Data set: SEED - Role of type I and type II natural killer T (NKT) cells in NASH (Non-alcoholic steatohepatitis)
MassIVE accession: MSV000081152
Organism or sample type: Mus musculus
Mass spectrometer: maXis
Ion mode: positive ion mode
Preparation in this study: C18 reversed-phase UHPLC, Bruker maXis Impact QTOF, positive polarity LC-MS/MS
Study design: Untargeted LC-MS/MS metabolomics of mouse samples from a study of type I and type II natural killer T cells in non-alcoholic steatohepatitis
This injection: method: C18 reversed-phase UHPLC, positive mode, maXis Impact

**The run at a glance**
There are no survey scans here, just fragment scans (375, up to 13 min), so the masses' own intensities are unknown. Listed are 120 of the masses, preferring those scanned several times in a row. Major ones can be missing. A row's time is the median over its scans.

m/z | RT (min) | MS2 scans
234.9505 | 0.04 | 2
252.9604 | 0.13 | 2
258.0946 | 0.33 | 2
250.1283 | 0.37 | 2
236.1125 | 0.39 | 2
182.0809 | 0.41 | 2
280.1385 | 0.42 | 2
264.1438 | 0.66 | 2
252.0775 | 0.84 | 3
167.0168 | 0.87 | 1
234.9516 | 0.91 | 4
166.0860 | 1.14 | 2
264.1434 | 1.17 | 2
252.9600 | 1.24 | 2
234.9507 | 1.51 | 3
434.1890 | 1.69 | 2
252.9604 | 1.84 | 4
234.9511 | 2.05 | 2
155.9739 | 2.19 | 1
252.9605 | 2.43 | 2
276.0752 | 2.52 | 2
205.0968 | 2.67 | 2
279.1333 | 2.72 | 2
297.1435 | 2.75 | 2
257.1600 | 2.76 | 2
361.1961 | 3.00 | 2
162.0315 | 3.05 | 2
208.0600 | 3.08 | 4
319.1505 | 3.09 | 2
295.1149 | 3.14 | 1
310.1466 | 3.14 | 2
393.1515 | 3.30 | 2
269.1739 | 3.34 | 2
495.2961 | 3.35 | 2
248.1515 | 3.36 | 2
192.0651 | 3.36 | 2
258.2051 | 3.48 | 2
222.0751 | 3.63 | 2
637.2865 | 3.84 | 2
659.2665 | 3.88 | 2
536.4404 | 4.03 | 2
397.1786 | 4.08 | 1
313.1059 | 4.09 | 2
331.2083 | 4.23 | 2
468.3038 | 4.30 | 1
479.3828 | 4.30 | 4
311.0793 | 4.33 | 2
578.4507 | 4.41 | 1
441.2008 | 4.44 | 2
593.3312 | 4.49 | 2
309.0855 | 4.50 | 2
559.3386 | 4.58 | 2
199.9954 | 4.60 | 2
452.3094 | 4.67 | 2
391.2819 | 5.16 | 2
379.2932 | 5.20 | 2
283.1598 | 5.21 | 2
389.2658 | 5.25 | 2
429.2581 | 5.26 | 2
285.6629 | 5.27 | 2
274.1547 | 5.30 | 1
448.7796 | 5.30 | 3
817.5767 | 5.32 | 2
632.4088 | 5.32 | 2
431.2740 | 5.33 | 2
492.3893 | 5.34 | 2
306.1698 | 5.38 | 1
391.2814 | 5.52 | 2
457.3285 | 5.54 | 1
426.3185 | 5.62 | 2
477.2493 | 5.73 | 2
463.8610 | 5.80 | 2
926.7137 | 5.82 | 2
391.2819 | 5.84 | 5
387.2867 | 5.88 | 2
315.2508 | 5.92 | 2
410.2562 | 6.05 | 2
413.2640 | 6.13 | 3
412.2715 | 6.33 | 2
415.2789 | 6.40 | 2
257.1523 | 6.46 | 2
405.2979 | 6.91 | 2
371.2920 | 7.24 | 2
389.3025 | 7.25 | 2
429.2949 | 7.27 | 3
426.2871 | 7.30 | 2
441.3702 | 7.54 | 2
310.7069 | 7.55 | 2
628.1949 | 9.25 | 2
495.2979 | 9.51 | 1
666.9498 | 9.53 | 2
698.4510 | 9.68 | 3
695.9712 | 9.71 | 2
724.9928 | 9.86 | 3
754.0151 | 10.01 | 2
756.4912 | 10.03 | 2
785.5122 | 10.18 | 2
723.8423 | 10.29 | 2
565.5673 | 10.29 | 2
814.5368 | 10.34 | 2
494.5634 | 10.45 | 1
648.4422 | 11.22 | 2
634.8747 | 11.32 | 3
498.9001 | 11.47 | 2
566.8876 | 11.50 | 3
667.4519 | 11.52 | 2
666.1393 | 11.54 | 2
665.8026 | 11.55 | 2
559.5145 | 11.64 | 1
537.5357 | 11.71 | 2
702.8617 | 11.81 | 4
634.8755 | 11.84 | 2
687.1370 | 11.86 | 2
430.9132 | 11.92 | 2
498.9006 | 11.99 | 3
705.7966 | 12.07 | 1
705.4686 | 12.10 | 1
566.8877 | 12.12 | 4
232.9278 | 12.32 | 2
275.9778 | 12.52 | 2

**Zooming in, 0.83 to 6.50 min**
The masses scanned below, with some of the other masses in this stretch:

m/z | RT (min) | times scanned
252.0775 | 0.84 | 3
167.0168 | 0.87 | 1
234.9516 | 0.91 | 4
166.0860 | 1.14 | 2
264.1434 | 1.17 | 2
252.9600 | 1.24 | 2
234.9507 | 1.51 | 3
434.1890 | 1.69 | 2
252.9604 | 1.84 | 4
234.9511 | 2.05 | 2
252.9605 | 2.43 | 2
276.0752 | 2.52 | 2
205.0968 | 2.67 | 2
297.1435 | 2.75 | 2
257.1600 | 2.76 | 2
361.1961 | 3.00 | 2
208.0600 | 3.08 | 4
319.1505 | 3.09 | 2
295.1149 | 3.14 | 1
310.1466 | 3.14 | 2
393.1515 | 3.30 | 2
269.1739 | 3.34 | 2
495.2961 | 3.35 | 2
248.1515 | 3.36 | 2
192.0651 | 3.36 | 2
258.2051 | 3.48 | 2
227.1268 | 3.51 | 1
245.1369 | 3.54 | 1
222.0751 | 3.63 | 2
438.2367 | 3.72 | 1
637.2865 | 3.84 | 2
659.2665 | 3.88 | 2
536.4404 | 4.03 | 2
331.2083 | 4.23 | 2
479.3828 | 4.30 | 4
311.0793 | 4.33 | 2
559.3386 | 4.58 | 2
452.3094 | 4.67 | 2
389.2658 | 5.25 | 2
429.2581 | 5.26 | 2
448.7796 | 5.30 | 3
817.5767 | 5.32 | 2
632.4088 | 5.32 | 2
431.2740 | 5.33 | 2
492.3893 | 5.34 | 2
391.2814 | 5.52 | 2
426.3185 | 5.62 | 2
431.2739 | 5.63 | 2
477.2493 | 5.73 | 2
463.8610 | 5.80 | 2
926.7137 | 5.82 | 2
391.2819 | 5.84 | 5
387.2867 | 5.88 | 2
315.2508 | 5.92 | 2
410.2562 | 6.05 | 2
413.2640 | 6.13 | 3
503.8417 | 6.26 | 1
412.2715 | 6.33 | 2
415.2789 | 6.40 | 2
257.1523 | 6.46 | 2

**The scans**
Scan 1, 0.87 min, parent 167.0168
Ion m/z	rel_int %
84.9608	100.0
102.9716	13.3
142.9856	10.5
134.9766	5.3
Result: Reads as inorganic or metal-containing ion.

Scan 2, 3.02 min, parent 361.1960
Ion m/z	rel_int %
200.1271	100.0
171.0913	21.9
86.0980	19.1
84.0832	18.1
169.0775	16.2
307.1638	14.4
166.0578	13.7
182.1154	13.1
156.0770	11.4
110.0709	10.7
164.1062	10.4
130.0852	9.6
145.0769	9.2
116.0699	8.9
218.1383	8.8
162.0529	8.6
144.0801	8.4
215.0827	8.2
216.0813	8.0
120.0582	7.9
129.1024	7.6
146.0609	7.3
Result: The ion is C16H29N2O7+. This scan alone may not settle the call.
Peak formulas, by exact mass:
  307.1638 = C16H23N2O4+
  218.1383 = C10H20NO4+
  200.1271 = C10H18NO3+
  182.1154 = C10H16NO2+
  171.0913 = C11H11N2+
  164.1062 = C10H14NO+
  162.0529 = C9H8NO2+
  144.0801 = C10H10N+
  130.0852 = C6H12NO2+
  129.1024 = C6H13N2O+
  116.0699 = C5H10NO2+

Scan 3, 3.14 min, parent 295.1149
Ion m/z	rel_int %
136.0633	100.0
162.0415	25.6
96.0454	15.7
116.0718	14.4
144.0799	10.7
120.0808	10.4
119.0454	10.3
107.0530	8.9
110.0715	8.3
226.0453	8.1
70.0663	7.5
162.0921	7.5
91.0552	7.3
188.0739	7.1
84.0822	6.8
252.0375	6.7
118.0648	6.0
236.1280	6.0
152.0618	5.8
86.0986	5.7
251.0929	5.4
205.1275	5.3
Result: Best ion formula, uncertain: C11H15N6O4+. This scan alone may not settle the call.
Peak formulas, by exact mass:
  120.0808 = C8H10N+
  119.0454 = C3H7N2O3+
  118.0648 = C8H8N+
  110.0715 = C5H8N3+
  91.0552 = C7H7+
Structure candidates for C11H14N6O4 [M+H]+, most likely first:
  COC(=O)C(NC(=O)Nc1ncnc2nc[nH]c12)C(C)O (in silico) 13%
  something else 87%

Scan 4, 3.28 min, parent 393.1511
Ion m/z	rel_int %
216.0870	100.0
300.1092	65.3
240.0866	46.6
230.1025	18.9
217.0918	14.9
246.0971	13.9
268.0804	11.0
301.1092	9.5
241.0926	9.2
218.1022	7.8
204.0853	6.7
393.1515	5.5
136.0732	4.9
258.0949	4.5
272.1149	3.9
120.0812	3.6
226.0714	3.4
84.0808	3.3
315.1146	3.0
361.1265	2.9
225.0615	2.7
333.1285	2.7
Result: Tentatively COC(=O)NC(C(=O)OC)C(O)Cc1c(C)nc2n(C)c3nc[nH]c3c(=O)n12 (C16H20N6O6, [M+H]+).
Peak formulas, by exact mass:
  393.1515 = C16H21N6O6+ (precursor)
  300.1092 = C14H14N5O3+
Structure candidates for C16H20N6O6 [M+H]+, most likely first:
  COC(=O)NC(C(=O)OC)C(O)Cc1c(C)nc2n(C)c3nc[nH]c3c(=O)n12 65%
  COC(=O)NC(CC(O)c1c(C)nc2n(C)c3nc[nH]c3c(=O)n12)C(=O)OC (in silico) 3%
  something else 32%

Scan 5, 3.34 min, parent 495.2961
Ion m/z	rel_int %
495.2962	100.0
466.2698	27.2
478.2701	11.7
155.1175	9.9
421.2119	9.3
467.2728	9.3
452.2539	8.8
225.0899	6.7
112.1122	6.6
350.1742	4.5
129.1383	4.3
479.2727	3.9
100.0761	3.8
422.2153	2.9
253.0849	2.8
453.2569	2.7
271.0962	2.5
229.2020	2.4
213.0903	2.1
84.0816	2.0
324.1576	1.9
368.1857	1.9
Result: Ion C28H39N4O4+, likely [M+H]+ of C28H38N4O4; structure open. Likely class: Macrolactams.
Peak formulas, by exact mass:
  495.2962 = C28H39N4O4+ (precursor)
  478.2701 = C28H36N3O4+
  466.2698 = C27H36N3O4+
  452.2539 = C26H34N3O4+
  421.2119 = C25H29N2O4+
  368.1857 = C22H26NO4+
  350.1742 = C22H24NO3+
  324.1576 = C20H22NO3+
  253.0849 = C16H13O3+
  229.2020 = C11H25N4O+
  225.0899 = C15H13O2+
  213.0903 = C14H13O2+
  155.1175 = C8H15N2O+
  129.1383 = C7H17N2+
  112.1122 = C7H14N+
  100.0761 = C5H10NO+
  84.0816 = C5H10N+
Structure candidates for C28H38N4O4 [M+H]+, most likely first:
  O=C1CC2NCCCNCCCCN(CCCN1)C(=O)CCc1ccc(O)c(c1)Oc1ccc2cc1 (in silico) 17%
  something else 83%

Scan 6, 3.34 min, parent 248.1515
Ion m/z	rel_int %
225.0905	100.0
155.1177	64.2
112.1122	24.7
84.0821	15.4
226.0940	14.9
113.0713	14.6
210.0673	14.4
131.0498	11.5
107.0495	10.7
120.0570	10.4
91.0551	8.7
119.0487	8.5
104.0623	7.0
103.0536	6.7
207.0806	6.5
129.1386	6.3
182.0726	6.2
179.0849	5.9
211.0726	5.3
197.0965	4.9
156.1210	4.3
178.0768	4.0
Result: Small ions: 129.1386 C7H17N2+, 113.0713 C5H9N2O+, 112.1122 C7H14N+. No confident formula. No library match.

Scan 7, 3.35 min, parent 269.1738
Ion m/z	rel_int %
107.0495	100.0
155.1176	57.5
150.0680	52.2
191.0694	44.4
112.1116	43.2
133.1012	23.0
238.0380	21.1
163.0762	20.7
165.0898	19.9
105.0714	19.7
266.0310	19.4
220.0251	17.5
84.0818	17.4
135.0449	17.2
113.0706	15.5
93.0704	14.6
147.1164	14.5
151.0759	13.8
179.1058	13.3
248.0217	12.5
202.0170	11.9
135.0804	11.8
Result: Small ions: 147.1164 C11H15+, 133.1012 C10H13+, 112.1116 C7H14N+, 107.0495 C7H7O+, 93.0704 C7H9+, 84.0818 C5H10N+. No confident formula. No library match.

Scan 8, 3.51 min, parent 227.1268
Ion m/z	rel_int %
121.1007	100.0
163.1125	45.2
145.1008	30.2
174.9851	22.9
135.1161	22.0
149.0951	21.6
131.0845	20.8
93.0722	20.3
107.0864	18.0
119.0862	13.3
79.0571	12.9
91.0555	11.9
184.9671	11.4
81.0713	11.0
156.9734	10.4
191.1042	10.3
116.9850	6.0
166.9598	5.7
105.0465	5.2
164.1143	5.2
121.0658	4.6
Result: Best ion formula, uncertain: C12H19O4+. This ion alone may not settle the call.
Peak formulas, by exact mass:
  191.1042 = C12H15O2+
  149.0951 = C10H13O+
  145.1008 = C11H13+
  135.1161 = C10H15+
  131.0845 = C10H11+
  121.1007 = C9H13+
  119.0862 = C9H11+

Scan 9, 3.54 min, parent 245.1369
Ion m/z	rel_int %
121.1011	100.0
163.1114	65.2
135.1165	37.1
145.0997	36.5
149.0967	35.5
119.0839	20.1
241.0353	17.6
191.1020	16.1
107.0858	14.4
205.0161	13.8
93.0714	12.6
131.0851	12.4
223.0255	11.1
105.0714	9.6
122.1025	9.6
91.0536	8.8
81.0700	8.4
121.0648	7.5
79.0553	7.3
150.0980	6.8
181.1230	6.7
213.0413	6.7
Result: Ion C12H21O5+, likely [M+H]+ of C12H20O5; structure open.
Peak formulas, by exact mass:
  181.1230 = C11H17O2+
  163.1114 = C11H15O+
  149.0967 = C10H13O+
  145.0997 = C11H13+
  135.1165 = C10H15+
  131.0851 = C10H11+
  121.1011 = C9H13+
  121.0648 = C8H9O+
  119.0839 = C9H11+
  107.0858 = C8H11+
  91.0536 = C7H7+
  81.0700 = C6H9+

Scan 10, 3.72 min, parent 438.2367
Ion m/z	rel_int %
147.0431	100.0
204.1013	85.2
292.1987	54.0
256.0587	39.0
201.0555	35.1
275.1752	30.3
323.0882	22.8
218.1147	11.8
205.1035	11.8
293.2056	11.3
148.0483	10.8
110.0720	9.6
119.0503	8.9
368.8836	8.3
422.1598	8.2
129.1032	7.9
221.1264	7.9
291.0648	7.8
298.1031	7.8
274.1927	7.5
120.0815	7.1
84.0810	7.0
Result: Tentatively Dicoumaroyl Spermidine, O=C(C=Cc1ccc(O)cc1)NCCCCNCCCNC(=O)C=Cc1ccc(O)cc1 (C25H31N3O4, [M+H]+).
Peak formulas, by exact mass:
  292.1987 = C16H26N3O2+
  275.1752 = C16H23N2O2+
  256.0587 = C14H10NO4+
  221.1264 = C12H17N2O2+
  218.1147 = C13H16NO2+
  204.1013 = C12H14NO2+
  147.0431 = C9H7O2+
  120.0815 = C8H10N+
  84.0810 = C5H10N+
Structure candidates for C25H31N3O4 [M+H]+, most likely first:
  Dicoumaroyl Spermidine, O=C(C=Cc1ccc(O)cc1)NCCCCNCCCNC(=O)C=Cc1ccc(O)cc1 52%
  O=C1CC(c2ccc(O)cc2)NCCCN(C(=O)C=Cc2ccc(O)cc2)CCCCN1 18%
  something else 30%

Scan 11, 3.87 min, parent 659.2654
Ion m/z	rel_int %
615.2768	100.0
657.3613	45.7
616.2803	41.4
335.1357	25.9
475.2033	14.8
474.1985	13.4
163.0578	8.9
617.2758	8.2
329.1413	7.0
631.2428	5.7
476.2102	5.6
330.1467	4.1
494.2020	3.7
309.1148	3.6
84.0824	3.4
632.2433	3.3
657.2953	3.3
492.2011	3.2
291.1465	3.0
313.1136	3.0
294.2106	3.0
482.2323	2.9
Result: Ion C33H40N4NaO9+, likely [M+Na]+ of C33H40N4O9; structure open. This ion alone may not settle the call.
Peak formulas, by exact mass:
  615.2768 = C32H40N4NaO7+

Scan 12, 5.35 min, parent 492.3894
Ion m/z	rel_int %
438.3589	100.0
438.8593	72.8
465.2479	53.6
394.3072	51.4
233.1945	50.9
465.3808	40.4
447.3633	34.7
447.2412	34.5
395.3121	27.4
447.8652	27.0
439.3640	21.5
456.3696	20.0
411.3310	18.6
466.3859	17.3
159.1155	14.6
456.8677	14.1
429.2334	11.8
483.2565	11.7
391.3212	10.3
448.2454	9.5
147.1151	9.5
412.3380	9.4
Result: Precursor loses HCN to 465.3808, 2 H2O to 456.3696, 3 H2O to 438.3589. No confident formula. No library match.

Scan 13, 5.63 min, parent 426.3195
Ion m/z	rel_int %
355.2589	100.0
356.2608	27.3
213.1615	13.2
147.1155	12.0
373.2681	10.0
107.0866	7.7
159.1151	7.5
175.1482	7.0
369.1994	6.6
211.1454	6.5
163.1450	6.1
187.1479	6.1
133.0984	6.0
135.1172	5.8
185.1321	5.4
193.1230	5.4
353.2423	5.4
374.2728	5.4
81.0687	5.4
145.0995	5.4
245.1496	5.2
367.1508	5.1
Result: Tentative: cholic acid (C24H40O5, [M+NH4]+), CC(CCC(=O)O)C1CCC2C3C(O)CC4CC(O)CCC4(C)C3CC(O)C12C, or a close isomer.
Peak formulas, by exact mass:
  355.2589 = C24H35O2+
  213.1615 = C16H21+
  185.1321 = C14H17+
  159.1151 = C12H15+
  147.1155 = C11H15+
  145.0995 = C11H13+
  135.1172 = C10H15+
  81.0687 = C6H9+

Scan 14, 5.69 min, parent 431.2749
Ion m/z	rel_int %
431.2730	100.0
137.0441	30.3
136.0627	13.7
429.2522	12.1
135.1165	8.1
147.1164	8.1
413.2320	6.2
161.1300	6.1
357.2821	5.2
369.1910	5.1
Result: Elutes with scan 13, and together they fit one molecule, C24H40O5, as [M+NH4]+ there and [M+Na]+ here. So this ion is probably C24H40NaO5+.
Peak formulas, by exact mass:
  431.2730 = C24H40NaO5+ (precursor)
  147.1164 = C11H15+
  137.0441 = C4H9O5+
  135.1165 = C10H15+

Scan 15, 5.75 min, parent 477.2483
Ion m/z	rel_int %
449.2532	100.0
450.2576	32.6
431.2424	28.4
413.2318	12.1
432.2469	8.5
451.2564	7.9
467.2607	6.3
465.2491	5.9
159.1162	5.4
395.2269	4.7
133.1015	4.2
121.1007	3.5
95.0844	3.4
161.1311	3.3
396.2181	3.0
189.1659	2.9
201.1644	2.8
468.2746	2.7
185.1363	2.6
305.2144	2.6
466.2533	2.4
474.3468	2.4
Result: Precursor loses CO to 449.2532, CH2O2 to 431.2424, CH2O2 + H2O to 413.2318. Small ions: 159.1162 C12H15+. No confident formula. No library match.

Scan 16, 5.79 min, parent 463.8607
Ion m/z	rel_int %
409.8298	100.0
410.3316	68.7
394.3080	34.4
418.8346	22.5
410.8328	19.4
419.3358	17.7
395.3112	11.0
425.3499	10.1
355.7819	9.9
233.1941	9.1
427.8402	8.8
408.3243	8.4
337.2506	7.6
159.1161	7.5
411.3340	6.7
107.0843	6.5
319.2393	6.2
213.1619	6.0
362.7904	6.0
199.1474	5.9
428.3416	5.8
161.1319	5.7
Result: Precursor loses 3 H2O to 409.8298. Small ions: 161.1319 C12H17+, 159.1161 C12H15+. No confident formula. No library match.

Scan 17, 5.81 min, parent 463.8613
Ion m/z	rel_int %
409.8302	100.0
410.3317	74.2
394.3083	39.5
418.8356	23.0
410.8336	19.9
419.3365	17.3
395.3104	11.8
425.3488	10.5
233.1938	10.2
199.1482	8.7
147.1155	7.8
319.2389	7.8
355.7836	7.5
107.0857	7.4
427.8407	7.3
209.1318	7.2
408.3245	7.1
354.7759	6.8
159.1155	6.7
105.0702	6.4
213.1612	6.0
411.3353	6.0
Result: Precursor loses 3 H2O to 409.8302. Small ions: 107.0857 C8H11+, 105.0702 C8H9+. No confident formula. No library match.

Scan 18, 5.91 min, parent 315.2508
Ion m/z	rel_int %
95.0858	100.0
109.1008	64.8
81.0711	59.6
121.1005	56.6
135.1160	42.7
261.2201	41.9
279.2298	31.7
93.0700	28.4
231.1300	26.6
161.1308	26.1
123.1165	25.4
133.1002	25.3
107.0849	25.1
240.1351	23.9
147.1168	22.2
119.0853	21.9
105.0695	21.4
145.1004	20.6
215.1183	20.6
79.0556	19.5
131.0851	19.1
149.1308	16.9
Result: Ion C18H35O4+, likely [M+H]+ of C18H34O4; structure open.
Peak formulas, by exact mass:
  279.2298 = C18H31O2+
  261.2201 = C18H29O+
  161.1308 = C12H17+
  149.1308 = C11H17+
  147.1168 = C11H15+
  145.1004 = C11H13+
  135.1160 = C10H15+
  133.1002 = C10H13+
  131.0851 = C10H11+
  123.1165 = C9H15+
  121.1005 = C9H13+
  119.0853 = C9H11+
  109.1008 = C8H13+
  107.0849 = C8H11+
  105.0695 = C8H9+
  95.0858 = C7H11+
  93.0700 = C7H9+
Structure candidates for C18H34O4 [M+H]+, most likely first:
  18-hydroxy-(9,10)-epoxy-octadecanoate, O=C(O)CCCCCCCC1OC1CCCCCCCCO 11%
  something else 89%

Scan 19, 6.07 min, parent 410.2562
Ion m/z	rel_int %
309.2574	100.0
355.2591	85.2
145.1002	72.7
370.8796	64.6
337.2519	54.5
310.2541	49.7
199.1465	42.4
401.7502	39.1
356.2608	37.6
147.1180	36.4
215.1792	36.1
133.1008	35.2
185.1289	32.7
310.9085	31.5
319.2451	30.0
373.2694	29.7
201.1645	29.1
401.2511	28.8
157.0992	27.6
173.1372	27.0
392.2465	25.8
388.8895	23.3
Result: Precursor loses H2O to 392.2465. Small ions: 145.1002 C11H13+, 133.1008 C10H13+. No confident formula. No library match.

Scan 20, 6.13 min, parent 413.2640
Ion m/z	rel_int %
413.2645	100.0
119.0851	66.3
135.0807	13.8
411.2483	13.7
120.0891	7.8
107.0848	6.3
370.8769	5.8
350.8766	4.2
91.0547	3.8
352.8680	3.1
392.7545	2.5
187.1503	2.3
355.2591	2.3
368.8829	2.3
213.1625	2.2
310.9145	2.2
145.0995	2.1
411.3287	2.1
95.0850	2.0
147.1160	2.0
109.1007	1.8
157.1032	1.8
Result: Ion C24H38NaO4+, likely [M+Na]+ of C24H38O4; structure open.
Peak formulas, by exact mass:
  413.2645 = C24H38NaO4+ (precursor)
  135.0807 = C9H11O+
  119.0851 = C9H11+
  107.0848 = C8H11+
  91.0547 = C7H7+
Structure candidates for C24H38O4 [M+Na]+, most likely first:
  CC(CCC(=O)O)C1CCC2C3CC(=O)C4CC(O)CCC4(C)C3CCC12C 25%
  7alpha-hydroxy-3-oxo-5beta-cholan-24-oate, CC(CCC(=O)O)C1CCC2C3C(O)CC4CC(=O)CCC4(C)C3CCC12C 14%
  12alpha-hydroxy-3-oxo-5beta-cholan-24-oate, CC(CCC(=O)O)C1CCC2C3CCC4CC(=O)CCC4(C)C3CC(O)C12C 14%
  something else 47%

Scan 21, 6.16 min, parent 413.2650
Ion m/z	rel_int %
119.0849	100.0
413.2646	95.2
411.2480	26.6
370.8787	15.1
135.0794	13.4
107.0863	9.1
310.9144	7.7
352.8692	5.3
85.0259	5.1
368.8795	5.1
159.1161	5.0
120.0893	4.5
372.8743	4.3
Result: [M+Na]+ of C24H38O4; a weak lead is 7alpha-hydroxy-3-oxo-5beta-cholan-24-oate, CC(CCC(=O)O)C1CCC2C3C(O)CC4CC(=O)CCC4(C)C3CCC12C or something close to it.
Peak formulas, by exact mass:
  413.2646 = C24H38NaO4+ (precursor)
  159.1161 = C12H15+
  135.0794 = C9H11O+
  119.0849 = C9H11+
  107.0863 = C8H11+
  85.0259 = C2H6NaO2+
Structure candidates for C24H38O4 [M+Na]+, most likely first:
  7alpha-hydroxy-3-oxo-5beta-cholan-24-oate, CC(CCC(=O)O)C1CCC2C3C(O)CC4CC(=O)CCC4(C)C3CCC12C 30%
  12alpha-hydroxy-3-oxo-5beta-cholan-24-oate, CC(CCC(=O)O)C1CCC2C3CCC4CC(=O)CCC4(C)C3CC(O)C12C 13%
  CC(CCC(=O)O)C1CCC2C3CC(=O)C4CC(O)CCC4(C)C3CCC12C 8%
  something else 49%

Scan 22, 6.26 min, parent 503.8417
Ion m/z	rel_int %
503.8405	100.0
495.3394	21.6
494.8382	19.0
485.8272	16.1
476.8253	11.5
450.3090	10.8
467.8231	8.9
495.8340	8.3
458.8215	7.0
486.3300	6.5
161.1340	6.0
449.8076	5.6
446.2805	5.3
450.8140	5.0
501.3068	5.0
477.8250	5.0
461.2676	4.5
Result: Precursor loses 2 H2O to 467.8231, CH3NO to 458.8215, 3 H2O to 449.8076. No confident formula. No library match.

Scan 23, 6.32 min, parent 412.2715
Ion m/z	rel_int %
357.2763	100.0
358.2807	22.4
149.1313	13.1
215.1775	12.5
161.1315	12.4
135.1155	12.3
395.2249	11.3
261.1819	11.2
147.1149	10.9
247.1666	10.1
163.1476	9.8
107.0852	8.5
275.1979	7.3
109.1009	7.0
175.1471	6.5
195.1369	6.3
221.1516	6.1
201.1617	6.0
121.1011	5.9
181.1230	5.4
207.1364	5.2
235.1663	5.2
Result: Small ions: 163.1476 C12H19+, 161.1315 C12H17+, 121.1011 C9H13+, 109.1009 C8H13+, 107.0852 C8H11+. No confident formula. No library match.

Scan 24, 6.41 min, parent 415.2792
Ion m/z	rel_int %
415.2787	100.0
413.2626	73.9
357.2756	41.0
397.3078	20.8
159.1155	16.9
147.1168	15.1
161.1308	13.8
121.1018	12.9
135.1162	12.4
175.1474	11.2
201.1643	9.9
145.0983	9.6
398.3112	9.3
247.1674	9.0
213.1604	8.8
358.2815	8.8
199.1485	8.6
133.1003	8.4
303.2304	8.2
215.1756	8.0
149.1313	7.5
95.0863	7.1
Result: The ion is C24H40NaO4+.
Peak formulas, by exact mass:
  415.2787 = C24H40NaO4+ (precursor)
  201.1643 = C15H21+
  199.1485 = C15H19+
  175.1474 = C13H19+
  161.1308 = C12H17+
  159.1155 = C12H15+
  149.1313 = C11H17+
  147.1168 = C11H15+
  135.1162 = C10H15+
  133.1003 = C10H13+
  121.1018 = C9H13+
  95.0863 = C7H11+

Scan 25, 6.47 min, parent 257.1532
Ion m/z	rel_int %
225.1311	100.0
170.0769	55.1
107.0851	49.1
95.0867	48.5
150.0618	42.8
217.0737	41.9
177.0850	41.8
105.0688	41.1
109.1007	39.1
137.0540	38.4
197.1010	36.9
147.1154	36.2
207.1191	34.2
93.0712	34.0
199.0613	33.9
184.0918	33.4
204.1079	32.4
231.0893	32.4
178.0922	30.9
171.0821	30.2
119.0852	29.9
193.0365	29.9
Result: Small ions: 119.0852 C9H11+, 109.1007 C8H13+, 107.0851 C8H11+. No confident formula. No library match.

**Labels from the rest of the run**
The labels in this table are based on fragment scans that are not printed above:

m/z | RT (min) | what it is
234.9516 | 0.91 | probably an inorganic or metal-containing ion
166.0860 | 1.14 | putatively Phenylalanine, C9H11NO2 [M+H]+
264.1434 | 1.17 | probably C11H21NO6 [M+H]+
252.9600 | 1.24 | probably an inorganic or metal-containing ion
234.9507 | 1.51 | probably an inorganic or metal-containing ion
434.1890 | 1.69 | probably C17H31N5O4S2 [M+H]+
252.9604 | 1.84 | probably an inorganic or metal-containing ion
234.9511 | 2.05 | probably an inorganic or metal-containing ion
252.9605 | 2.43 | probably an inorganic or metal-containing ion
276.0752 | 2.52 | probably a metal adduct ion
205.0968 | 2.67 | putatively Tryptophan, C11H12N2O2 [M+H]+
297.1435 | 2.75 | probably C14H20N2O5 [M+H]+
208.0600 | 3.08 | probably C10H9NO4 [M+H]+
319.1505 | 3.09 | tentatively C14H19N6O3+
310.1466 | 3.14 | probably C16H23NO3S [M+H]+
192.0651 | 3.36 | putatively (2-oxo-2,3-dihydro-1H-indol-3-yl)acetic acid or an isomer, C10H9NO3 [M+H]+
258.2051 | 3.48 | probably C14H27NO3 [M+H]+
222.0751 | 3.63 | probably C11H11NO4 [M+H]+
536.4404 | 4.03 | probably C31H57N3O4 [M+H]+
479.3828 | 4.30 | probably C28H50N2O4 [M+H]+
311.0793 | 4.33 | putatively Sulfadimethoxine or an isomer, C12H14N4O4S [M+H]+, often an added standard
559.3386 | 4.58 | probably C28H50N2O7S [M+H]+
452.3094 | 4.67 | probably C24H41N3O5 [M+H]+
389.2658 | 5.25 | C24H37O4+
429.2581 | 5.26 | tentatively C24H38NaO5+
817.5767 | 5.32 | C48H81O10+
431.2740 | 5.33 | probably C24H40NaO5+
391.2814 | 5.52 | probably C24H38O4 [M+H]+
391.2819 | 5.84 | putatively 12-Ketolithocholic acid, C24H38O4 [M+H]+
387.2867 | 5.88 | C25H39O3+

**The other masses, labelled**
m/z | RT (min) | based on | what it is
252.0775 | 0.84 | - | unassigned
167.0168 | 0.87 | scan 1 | probably an inorganic or metal-containing ion
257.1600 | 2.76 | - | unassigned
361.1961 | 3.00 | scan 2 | probably C16H29N2O7+
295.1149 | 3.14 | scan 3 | tentatively C11H15N6O4+
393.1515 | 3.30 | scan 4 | tentatively COC(=O)NC(C(=O)OC)C(O)Cc1c(C)nc2n(C)c3nc[nH]c3c(=O)n12, C16H20N6O6 [M+H]+
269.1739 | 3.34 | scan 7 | unassigned
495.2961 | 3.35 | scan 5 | probably C28H38N4O4 [M+H]+
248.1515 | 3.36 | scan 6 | unassigned
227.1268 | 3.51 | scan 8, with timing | probably [M+H-H2O]+ of the molecule that gives 245.1369 (C12H20O5)
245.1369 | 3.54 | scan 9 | probably C12H20O5 [M+H]+
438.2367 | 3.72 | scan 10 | tentatively Dicoumaroyl Spermidine, C25H31N3O4 [M+H]+
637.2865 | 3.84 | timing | probably [M+H]+ of the molecule that gives 659.2665 (C33H40N4O9)
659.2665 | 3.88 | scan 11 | probably C33H40N4O9 [M+Na]+
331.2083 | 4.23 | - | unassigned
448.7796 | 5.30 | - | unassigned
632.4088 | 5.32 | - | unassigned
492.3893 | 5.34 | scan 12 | unassigned
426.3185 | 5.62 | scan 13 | tentatively cholic acid or an isomer, C24H40O5 [M+NH4]+
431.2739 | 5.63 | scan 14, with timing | probably [M+Na]+ of the molecule that gives 426.3185 (tentatively cholic acid or an isomer)
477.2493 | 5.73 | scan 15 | unassigned
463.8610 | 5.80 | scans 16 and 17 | unassigned
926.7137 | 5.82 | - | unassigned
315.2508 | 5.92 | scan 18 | probably C18H34O4 [M+H]+
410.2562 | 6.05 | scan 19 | unassigned
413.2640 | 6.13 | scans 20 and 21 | tentatively 7alpha-hydroxy-3-oxo-5beta-cholan-24-oate or an isomer, C24H38O4 [M+Na]+
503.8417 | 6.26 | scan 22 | unassigned
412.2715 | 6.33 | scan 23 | unassigned
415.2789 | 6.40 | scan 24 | C24H40NaO4+
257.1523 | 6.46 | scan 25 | unassigned

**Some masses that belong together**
- At 3.54 min, 2 masses probably come from one molecule, C12H20O5: 245.1369 [M+H]+ and 227.1268 [M+H-H2O]+.
- At 3.88 min, 2 masses probably come from one molecule, C33H40N4O9: 659.2665 [M+Na]+ and 637.2865 [M+H]+.
- At 5.62 min, 2 masses probably come from one molecule, tentatively cholic acid or an isomer (C24H40O5): 426.3185 [M+NH4]+ and 431.2739 [M+Na]+.